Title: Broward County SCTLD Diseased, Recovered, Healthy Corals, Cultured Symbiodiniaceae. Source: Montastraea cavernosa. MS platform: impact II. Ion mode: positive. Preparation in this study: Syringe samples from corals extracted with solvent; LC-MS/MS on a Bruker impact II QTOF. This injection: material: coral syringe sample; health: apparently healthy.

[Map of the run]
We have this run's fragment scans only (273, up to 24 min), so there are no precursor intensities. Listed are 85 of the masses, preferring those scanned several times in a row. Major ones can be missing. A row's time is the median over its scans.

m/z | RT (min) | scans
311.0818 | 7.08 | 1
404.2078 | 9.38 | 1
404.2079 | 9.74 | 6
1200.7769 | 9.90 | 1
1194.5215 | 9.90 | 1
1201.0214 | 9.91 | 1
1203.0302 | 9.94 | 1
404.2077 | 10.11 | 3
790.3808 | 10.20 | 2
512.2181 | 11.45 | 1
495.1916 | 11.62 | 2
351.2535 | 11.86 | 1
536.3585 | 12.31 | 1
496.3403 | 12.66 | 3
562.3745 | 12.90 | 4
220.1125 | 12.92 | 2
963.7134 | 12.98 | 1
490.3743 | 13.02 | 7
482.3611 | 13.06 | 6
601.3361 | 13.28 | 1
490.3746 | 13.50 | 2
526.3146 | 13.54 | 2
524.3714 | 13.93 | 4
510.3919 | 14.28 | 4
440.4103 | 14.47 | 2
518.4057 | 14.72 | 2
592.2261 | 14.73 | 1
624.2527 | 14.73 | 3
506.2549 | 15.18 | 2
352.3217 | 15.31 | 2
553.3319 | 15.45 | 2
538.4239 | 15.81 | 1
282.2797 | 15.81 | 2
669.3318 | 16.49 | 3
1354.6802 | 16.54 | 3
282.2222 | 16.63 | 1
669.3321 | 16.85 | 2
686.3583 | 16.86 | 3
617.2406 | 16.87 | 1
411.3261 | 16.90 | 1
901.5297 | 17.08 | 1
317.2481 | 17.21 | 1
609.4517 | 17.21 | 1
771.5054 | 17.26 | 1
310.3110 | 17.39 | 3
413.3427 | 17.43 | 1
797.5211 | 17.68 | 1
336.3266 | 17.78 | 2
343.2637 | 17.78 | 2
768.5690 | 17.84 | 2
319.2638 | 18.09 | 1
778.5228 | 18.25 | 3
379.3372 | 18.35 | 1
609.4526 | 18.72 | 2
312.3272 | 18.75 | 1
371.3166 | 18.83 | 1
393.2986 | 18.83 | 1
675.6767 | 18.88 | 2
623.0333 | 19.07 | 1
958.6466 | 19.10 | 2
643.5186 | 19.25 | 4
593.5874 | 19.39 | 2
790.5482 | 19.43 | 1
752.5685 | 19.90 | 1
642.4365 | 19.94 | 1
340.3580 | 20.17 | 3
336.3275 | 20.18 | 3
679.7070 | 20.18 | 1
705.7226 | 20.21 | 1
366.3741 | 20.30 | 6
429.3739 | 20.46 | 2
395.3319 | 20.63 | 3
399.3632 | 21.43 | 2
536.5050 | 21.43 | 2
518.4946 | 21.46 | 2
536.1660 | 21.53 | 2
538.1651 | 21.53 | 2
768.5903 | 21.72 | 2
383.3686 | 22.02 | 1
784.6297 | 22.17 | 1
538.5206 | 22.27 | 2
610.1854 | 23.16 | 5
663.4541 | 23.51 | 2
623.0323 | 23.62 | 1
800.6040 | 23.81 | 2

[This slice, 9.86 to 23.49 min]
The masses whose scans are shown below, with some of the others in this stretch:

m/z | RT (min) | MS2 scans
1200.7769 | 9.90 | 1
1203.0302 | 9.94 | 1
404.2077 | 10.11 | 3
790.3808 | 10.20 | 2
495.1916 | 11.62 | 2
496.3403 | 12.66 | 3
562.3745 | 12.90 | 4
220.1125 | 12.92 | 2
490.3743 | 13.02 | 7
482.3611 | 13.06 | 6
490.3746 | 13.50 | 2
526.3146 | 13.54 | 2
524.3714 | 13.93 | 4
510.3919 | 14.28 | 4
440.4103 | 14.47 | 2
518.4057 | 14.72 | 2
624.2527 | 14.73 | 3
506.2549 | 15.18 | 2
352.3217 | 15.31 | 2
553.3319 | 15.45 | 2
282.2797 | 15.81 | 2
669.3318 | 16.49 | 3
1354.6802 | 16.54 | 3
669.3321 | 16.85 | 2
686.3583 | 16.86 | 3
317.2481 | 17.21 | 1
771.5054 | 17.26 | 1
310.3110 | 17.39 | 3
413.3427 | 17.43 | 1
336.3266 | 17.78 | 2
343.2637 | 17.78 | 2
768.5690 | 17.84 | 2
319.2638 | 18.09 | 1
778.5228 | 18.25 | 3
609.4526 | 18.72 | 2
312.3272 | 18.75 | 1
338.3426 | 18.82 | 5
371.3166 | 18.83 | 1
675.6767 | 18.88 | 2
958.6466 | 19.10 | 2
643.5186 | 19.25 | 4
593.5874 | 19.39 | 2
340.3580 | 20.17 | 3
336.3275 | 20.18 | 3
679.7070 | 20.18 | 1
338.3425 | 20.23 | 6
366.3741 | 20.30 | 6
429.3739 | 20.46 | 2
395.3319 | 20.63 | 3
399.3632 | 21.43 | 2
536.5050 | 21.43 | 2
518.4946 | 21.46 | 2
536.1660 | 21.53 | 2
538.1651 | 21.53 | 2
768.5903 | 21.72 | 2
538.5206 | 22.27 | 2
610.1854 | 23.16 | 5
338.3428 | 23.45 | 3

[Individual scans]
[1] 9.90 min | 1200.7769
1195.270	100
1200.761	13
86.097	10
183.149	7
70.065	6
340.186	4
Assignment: By mass alone: 86.097 C5H12N+, 70.065 C4H8N+.

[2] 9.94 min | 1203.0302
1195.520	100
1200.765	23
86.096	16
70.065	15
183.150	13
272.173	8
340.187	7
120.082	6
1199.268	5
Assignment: By mass alone: 120.082 C8H10N+, 86.096 C5H12N+, 70.065 C4H8N+.

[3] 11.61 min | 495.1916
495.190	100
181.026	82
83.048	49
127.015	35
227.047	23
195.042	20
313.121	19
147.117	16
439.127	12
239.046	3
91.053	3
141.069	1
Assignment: Losses from the precursor: C4H8 to 439.127. By mass alone: 147.117 C11H15+. Tentative formulas, best first: C21H37O9P2+, score 0.21.

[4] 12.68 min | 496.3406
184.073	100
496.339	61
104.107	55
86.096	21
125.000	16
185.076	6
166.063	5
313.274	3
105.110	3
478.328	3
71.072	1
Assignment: LPC 16:0, C24H50NO7P, [M+H]+; lysophosphatidylcholine by its class-specific fragments.
Peak assignments: m/z 86.096 C5H12N+; m/z 104.107 C5H14NO+; m/z 125.000 C2H6O4P+; m/z 166.063 C5H13NO3P+; m/z 184.073 C5H15NO4P+; m/z 496.339 C24H51NO7P+ (precursor)

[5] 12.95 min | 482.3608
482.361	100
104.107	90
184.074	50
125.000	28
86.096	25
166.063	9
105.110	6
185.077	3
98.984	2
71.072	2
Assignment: C24H52NO6P, seen as [M+H]+: LPC O-16:0. Class: ether lysophosphatidylcholine.
Peak assignments: m/z 86.096 C5H12N+; m/z 98.984 H4O4P+; m/z 104.107 C5H14NO+; m/z 125.000 C2H6O4P+; m/z 166.063 C5H13NO3P+; m/z 184.074 C5H15NO4P+; m/z 482.361 C24H53NO6P+ (precursor)

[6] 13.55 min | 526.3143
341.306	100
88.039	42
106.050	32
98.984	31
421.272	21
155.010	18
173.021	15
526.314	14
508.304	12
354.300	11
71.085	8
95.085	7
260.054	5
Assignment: Level 3: C24H48NO9P | [M+H]+ | LPS 18:0 or isomer. Class: lysophosphatidylserine.
Peak assignments: m/z 95.085 C7H11+; m/z 98.984 H4O4P+; m/z 106.050 C3H8NO3+; m/z 155.010 C3H8O5P+; m/z 173.021 C3H10O6P+; m/z 341.306 C21H41O3+; m/z 354.300 C21H40NO3+; m/z 421.272 C21H42O6P+; m/z 526.314 C24H49NO9P+ (precursor)

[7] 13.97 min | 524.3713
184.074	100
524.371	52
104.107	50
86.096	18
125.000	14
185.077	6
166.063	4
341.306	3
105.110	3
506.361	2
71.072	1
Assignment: [M+H]+ of LPC 18:0, C26H54NO7P (rule-based lipid annotation). The spectrum gives chain length, not branching or attachment site.
Peak assignments: m/z 86.096 C5H12N+; m/z 104.107 C5H14NO+; m/z 125.000 C2H6O4P+; m/z 184.074 C5H15NO4P+; m/z 524.371 C26H55NO7P+ (precursor)

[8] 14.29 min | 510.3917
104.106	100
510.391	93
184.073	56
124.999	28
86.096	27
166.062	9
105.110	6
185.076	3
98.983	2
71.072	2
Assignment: [M+H]+ of LPC O-18:0, C26H56NO6P; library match, given at the level the spectrum supports. Compound class: ether lysophosphatidylcholine.
Peak assignments: m/z 86.096 C5H12N+; m/z 98.983 H4O4P+; m/z 104.106 C5H14NO+; m/z 124.999 C2H6O4P+; m/z 166.062 C5H13NO3P+; m/z 184.073 C5H15NO4P+; m/z 510.391 C26H57NO6P+ (precursor)

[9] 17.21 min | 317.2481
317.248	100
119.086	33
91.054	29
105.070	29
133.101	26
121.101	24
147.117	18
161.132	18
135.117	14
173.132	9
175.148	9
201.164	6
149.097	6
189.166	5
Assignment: Tentatively the lipid FA 21:5 (C21H32O2, [M+H]+).
Peak assignments: m/z 91.054 C7H7+; m/z 105.070 C8H9+; m/z 119.086 C9H11+; m/z 121.101 C9H13+; m/z 133.101 C10H13+; m/z 135.117 C10H15+; m/z 147.117 C11H15+; m/z 149.097 C10H13O+; m/z 161.132 C12H17+; m/z 173.132 C13H17+; m/z 175.148 C13H19+; m/z 201.164 C15H21+; m/z 317.248 C21H33O2+ (precursor)

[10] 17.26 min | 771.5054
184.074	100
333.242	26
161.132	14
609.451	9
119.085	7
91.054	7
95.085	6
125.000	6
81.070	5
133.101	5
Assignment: By mass alone: 161.132 C12H17+, 95.085 C7H11+, 91.054 C7H7+.

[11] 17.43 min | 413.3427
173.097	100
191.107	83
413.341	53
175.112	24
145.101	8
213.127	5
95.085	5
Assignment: Likely formula C28H44O2 ([M+H]+, ion C28H45O2+). Class: Steroids and steroid derivatives.
Structure candidates for C28H44O2 [M+H]+, most likely first: CC(C)C(C)CCC(C)C1CCC2C3=C(CCC21C)C1(C)CCC(O)CC1=CC3=O (in silico): 0.20; none of these: 0.80
Peak assignments: m/z 95.085 C7H11+; m/z 145.101 C11H13+; m/z 173.097 C12H13O+; m/z 175.112 C12H15O+; m/z 191.107 C12H15O2+; m/z 213.127 C15H17O+; m/z 413.341 C28H45O2+ (precursor)

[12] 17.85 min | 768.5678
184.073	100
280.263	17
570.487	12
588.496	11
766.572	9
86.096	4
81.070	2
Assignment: Tentative composition C42H79N3O7P+. This scan alone may not settle the call.
Peak assignments: m/z 184.073 C5H15NO4P+; m/z 280.263 C18H34NO+

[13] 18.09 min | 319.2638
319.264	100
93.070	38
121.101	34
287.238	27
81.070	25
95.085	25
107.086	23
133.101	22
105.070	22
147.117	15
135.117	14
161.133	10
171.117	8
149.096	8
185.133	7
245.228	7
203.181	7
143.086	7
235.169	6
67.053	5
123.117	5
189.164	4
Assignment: Tentatively the lipid FA 20:3;O methyl ester (C21H36O3, [M+H-H2O]+).
Peak assignments: m/z 67.053 C5H7+; m/z 81.070 C6H9+; m/z 93.070 C7H9+; m/z 95.085 C7H11+; m/z 105.070 C8H9+; m/z 107.086 C8H11+; m/z 121.101 C9H13+; m/z 123.117 C9H15+; m/z 133.101 C10H13+; m/z 135.117 C10H15+; m/z 143.086 C11H11+; m/z 147.117 C11H15+; m/z 149.096 C10H13O+; m/z 161.133 C12H17+; m/z 171.117 C13H15+; m/z 189.164 C14H21+; m/z 235.169 C15H23O2+; m/z 245.228 C18H29+; m/z 287.238 C20H31O+; m/z 319.264 C21H35O2+ (precursor)

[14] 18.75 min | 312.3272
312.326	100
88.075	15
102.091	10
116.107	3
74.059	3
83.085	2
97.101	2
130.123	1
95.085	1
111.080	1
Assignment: Likely formula C20H41NO ([M+H]+, ion C20H42NO+). Class: Fatty Acyls.
Structure candidates for C20H41NO [M+H]+, most likely first: Icosanamide, CCCCCCCCCCCCCCCCCCCC(N)=O: 0.50; 3,7,11,15-tetramethylhexadecanamide, CC(C)CCCC(C)CCCC(C)CCCC(C)CC(N)=O: 0.04; none of these: 0.46
Peak assignments: m/z 74.059 C3H8NO+; m/z 83.085 C6H11+; m/z 88.075 C4H10NO+; m/z 95.085 C7H11+; m/z 97.101 C7H13+; m/z 102.091 C5H12NO+; m/z 111.080 C7H11O+; m/z 116.107 C6H14NO+; m/z 130.123 C7H16NO+; m/z 312.326 C20H42NO+ (precursor)

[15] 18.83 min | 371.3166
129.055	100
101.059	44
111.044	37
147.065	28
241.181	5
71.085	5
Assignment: Ion formula C22H43O4+; adduct and structure open. This scan alone may not settle the call.
Peak assignments: m/z 71.085 C5H11+; m/z 101.059 C5H9O2+; m/z 111.044 C6H7O2+; m/z 129.055 C6H9O3+; m/z 147.065 C6H11O4+; m/z 241.181 C14H25O3+

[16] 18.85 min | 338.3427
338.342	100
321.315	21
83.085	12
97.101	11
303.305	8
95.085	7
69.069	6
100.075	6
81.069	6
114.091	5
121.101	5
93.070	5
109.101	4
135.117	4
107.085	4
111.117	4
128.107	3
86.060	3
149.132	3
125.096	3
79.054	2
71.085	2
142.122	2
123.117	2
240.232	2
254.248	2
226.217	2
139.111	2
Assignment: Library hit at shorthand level: FA 22:1 amide | C22H43NO | [M+H]+. (fatty acid amide).
Peak assignments: m/z 69.069 C5H9+; m/z 71.085 C5H11+; m/z 79.054 C6H7+; m/z 81.069 C6H9+; m/z 83.085 C6H11+; m/z 86.060 C4H8NO+; m/z 93.070 C7H9+; m/z 95.085 C7H11+; m/z 97.101 C7H13+; m/z 100.075 C5H10NO+; m/z 107.085 C8H11+; m/z 109.101 C8H13+; m/z 111.117 C8H15+; m/z 114.091 C6H12NO+; m/z 121.101 C9H13+; m/z 123.117 C9H15+; m/z 125.096 C8H13O+; m/z 128.107 C7H14NO+; m/z 135.117 C10H15+; m/z 139.111 C9H15O+; m/z 142.122 C8H16NO+; m/z 149.132 C11H17+; m/z 226.217 C14H28NO+; m/z 240.232 C15H30NO+; m/z 254.248 C16H32NO+; m/z 303.305 C22H39+; m/z 321.315 C22H41O+; m/z 338.342 C22H44NO+ (precursor)

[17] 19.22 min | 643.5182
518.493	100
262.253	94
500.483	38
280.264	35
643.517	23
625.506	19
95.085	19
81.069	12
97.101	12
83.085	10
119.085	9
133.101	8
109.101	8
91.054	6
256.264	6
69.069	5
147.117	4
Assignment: Tentatively CCCCCCCCCC=CCCC=CC(O)C(COP(=O)(O)CCN)NC(=O)CCCCCCCCCCCCCCC or a related isomer (C36H71N2O5P, [M+H]+).
Peak assignments: m/z 69.069 C5H9+; m/z 81.069 C6H9+; m/z 83.085 C6H11+; m/z 91.054 C7H7+; m/z 95.085 C7H11+; m/z 97.101 C7H13+; m/z 109.101 C8H13+; m/z 119.085 C9H11+; m/z 133.101 C10H13+; m/z 256.264 C16H34NO+; m/z 262.253 C18H32N+; m/z 280.264 C18H34NO+; m/z 500.483 C34H62NO+; m/z 518.493 C34H64NO2+; m/z 625.506 C36H70N2O4P+; m/z 643.517 C36H72N2O5P+ (precursor)

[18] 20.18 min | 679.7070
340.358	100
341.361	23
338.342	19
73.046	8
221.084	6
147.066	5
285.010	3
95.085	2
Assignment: Tentatively Docosanamide, CCCCCCCCCCCCCCCCCCCCCC(N)=O or a related isomer (C22H45NO, [2M+H]+). Class: Fatty Acyls. This ion alone may not settle the call.
Peak assignments: m/z 338.342 C22H44NO+; m/z 340.358 C22H46NO+

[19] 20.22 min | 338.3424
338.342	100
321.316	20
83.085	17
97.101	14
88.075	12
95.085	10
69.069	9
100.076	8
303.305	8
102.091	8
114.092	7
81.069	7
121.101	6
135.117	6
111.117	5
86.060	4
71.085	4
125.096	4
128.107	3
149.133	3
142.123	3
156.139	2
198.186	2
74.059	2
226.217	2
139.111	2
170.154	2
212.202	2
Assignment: Tentative: FA 22:1 amide (C22H43NO, [M+H]+). Compound class: fatty acid amide.
Peak assignments: m/z 69.069 C5H9+; m/z 71.085 C5H11+; m/z 81.069 C6H9+; m/z 83.085 C6H11+; m/z 86.060 C4H8NO+; m/z 95.085 C7H11+; m/z 97.101 C7H13+; m/z 100.076 C5H10NO+; m/z 111.117 C8H15+; m/z 114.092 C6H12NO+; m/z 121.101 C9H13+; m/z 125.096 C8H13O+; m/z 128.107 C7H14NO+; m/z 135.117 C10H15+; m/z 139.111 C9H15O+; m/z 142.123 C8H16NO+; m/z 149.133 C11H17+; m/z 156.139 C9H18NO+; m/z 170.154 C10H20NO+; m/z 198.186 C12H24NO+; m/z 212.202 C13H26NO+; m/z 226.217 C14H28NO+; m/z 303.305 C22H39+; m/z 321.316 C22H41O+; m/z 338.342 C22H44NO+ (precursor)

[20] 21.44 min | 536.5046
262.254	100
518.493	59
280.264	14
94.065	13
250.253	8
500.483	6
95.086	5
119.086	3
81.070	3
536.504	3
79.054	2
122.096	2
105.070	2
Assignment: Likely formula C34H65NO3 ([M+H]+, ion C34H66NO3+).
Peak assignments: m/z 94.065 C6H8N+; m/z 95.086 C7H11+; m/z 250.253 C17H32N+; m/z 262.254 C18H32N+; m/z 280.264 C18H34NO+; m/z 500.483 C34H62NO+; m/z 518.493 C34H64NO2+; m/z 536.504 C34H66NO3+ (precursor)

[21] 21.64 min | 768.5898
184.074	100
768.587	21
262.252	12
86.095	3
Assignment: Ion formula C44H83NO7P+; adduct and structure open. Class: Glycerophospholipids.
Peak assignments: m/z 184.074 C5H15NO4P+; m/z 262.252 C18H32N+; m/z 768.587 C44H83NO7P+ (precursor)

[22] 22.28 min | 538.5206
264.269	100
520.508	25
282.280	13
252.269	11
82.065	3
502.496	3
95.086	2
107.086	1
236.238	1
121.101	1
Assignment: The fragments point to ceramide: Cer 18:1;O2/16:0, C34H67NO3, [M+H]+.
Peak assignments: m/z 252.269 C17H34N+; m/z 264.269 C18H34N+; m/z 282.280 C18H36NO+; m/z 520.508 C34H66NO2+

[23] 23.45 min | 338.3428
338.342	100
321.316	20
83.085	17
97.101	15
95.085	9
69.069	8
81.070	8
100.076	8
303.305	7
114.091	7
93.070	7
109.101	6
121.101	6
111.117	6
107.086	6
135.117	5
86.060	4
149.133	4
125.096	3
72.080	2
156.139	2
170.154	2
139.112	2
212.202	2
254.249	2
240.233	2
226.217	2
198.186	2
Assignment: Likely formula C22H43NO ([M+H]+, ion C22H44NO+). Class: Fatty Acyls.
Peak assignments: m/z 69.069 C5H9+; m/z 72.080 C4H10N+; m/z 81.070 C6H9+; m/z 83.085 C6H11+; m/z 86.060 C4H8NO+; m/z 93.070 C7H9+; m/z 95.085 C7H11+; m/z 97.101 C7H13+; m/z 100.076 C5H10NO+; m/z 107.086 C8H11+; m/z 109.101 C8H13+; m/z 111.117 C8H15+; m/z 114.091 C6H12NO+; m/z 121.101 C9H13+; m/z 125.096 C8H13O+; m/z 135.117 C10H15+; m/z 139.112 C9H15O+; m/z 149.133 C11H17+; m/z 156.139 C9H18NO+; m/z 170.154 C10H20NO+; m/z 198.186 C12H24NO+; m/z 212.202 C13H26NO+; m/z 226.217 C14H28NO+; m/z 240.233 C15H30NO+; m/z 254.249 C16H32NO+; m/z 303.305 C22H39+; m/z 321.316 C22H41O+; m/z 338.342 C22H44NO+ (precursor)

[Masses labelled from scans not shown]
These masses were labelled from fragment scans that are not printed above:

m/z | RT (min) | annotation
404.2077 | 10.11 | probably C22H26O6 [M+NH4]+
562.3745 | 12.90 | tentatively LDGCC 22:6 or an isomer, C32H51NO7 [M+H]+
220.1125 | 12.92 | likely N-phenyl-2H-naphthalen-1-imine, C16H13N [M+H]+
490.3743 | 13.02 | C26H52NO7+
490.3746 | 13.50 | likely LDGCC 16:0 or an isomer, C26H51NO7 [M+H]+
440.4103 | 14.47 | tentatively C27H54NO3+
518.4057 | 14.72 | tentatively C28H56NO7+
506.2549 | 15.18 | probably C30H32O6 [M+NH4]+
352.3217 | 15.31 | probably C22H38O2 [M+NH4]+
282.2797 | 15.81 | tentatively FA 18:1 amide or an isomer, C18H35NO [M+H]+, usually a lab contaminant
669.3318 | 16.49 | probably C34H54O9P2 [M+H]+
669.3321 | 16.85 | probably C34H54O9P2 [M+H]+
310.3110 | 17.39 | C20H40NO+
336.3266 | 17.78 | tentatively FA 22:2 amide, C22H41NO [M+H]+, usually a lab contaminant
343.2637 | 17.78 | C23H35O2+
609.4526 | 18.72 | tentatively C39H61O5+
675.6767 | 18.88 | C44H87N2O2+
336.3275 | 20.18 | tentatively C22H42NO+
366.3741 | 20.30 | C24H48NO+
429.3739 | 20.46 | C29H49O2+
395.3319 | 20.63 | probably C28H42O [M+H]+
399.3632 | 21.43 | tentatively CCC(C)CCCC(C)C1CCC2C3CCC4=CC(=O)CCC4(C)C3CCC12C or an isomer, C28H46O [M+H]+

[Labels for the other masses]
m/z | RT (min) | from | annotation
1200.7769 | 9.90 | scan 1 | not assigned
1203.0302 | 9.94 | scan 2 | not assigned
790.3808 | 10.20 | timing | probably [2M+NH4]+ of the molecule that gives 404.2077 (C22H26O6)
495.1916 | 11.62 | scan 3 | not assigned
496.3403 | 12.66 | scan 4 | LPC 16:0, C24H50NO7P [M+H]+
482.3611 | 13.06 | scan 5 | putatively LPC O-16:0, C24H52NO6P [M+H]+
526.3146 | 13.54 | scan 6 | tentatively LPS 18:0 or an isomer, C24H48NO9P [M+H]+
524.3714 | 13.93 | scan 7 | LPC 18:0, C26H54NO7P [M+H]+
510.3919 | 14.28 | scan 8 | putatively LPC O-18:0, C26H56NO6P [M+H]+
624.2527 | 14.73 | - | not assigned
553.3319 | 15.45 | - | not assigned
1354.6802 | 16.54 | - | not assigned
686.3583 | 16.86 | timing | probably [M+NH4]+ of the molecule that gives 669.3321 (C34H54O9P2)
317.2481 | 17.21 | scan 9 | tentatively FA 21:5, C21H32O2 [M+H]+
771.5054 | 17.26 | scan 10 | not assigned
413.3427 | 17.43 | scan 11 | probably C28H44O2 [M+H]+
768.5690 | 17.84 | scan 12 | tentatively C42H79N3O7P+
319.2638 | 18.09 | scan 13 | tentatively FA 20:3;O methyl ester, C21H36O3 [M+H-H2O]+
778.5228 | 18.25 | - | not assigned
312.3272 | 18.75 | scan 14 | probably C20H41NO [M+H]+
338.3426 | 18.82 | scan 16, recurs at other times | putatively FA 22:1 amide, C22H43NO [M+H]+, usually a lab contaminant (perhaps background, or a peak's tail)
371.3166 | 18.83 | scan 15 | probably C22H43O4+
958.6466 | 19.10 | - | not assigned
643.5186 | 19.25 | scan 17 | tentatively CCCCCCCCCC=CCCC=CC(O)C(COP(=O)(O)CCN)NC(=O)CCCCCCCCCCCCCCC or an isomer, C36H71N2O5P [M+H]+
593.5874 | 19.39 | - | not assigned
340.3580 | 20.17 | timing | probably [M+H]+ of the molecule that gives 679.7070 (tentatively Docosanamide or an isomer), usually a lab contaminant
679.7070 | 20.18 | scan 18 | tentatively Docosanamide or an isomer, C22H45NO [2M+H]+, usually a lab contaminant
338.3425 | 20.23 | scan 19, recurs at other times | tentatively FA 22:1 amide or an isomer, C22H43NO [M+H]+, usually a lab contaminant (perhaps background, or a peak's tail)
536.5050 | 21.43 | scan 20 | probably C34H65NO3 [M+H]+
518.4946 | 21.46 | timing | probably [M+H-H2O]+ of the molecule that gives 536.5050 (C34H65NO3)
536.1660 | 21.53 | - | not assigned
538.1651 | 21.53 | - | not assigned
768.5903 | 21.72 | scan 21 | C44H83NO7P+
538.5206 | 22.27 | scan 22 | Cer 18:1;O2/16:0, C34H67NO3 [M+H]+
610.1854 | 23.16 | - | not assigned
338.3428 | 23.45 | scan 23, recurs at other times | probably C22H43NO [M+H]+ (perhaps background, or a peak's tail)

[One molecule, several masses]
- At 10.11 min, 2 masses probably come from one molecule, C22H26O6: 404.2077 [M+NH4]+ and 790.3808 [2M+NH4]+.
- At 16.85 min, 2 masses probably come from one molecule, C34H54O9P2: 669.3321 [M+H]+ and 686.3583 [M+NH4]+.
- At 20.18 min, 2 masses probably come from one molecule, tentatively Docosanamide or an isomer (C22H45NO), usually a lab contaminant: 679.7070 [2M+H]+ and 340.3580 [M+H]+.
- At 21.43 min, 2 masses probably come from one molecule, C34H65NO3: 536.5050 [M+H]+ and 518.4946 [M+H-H2O]+.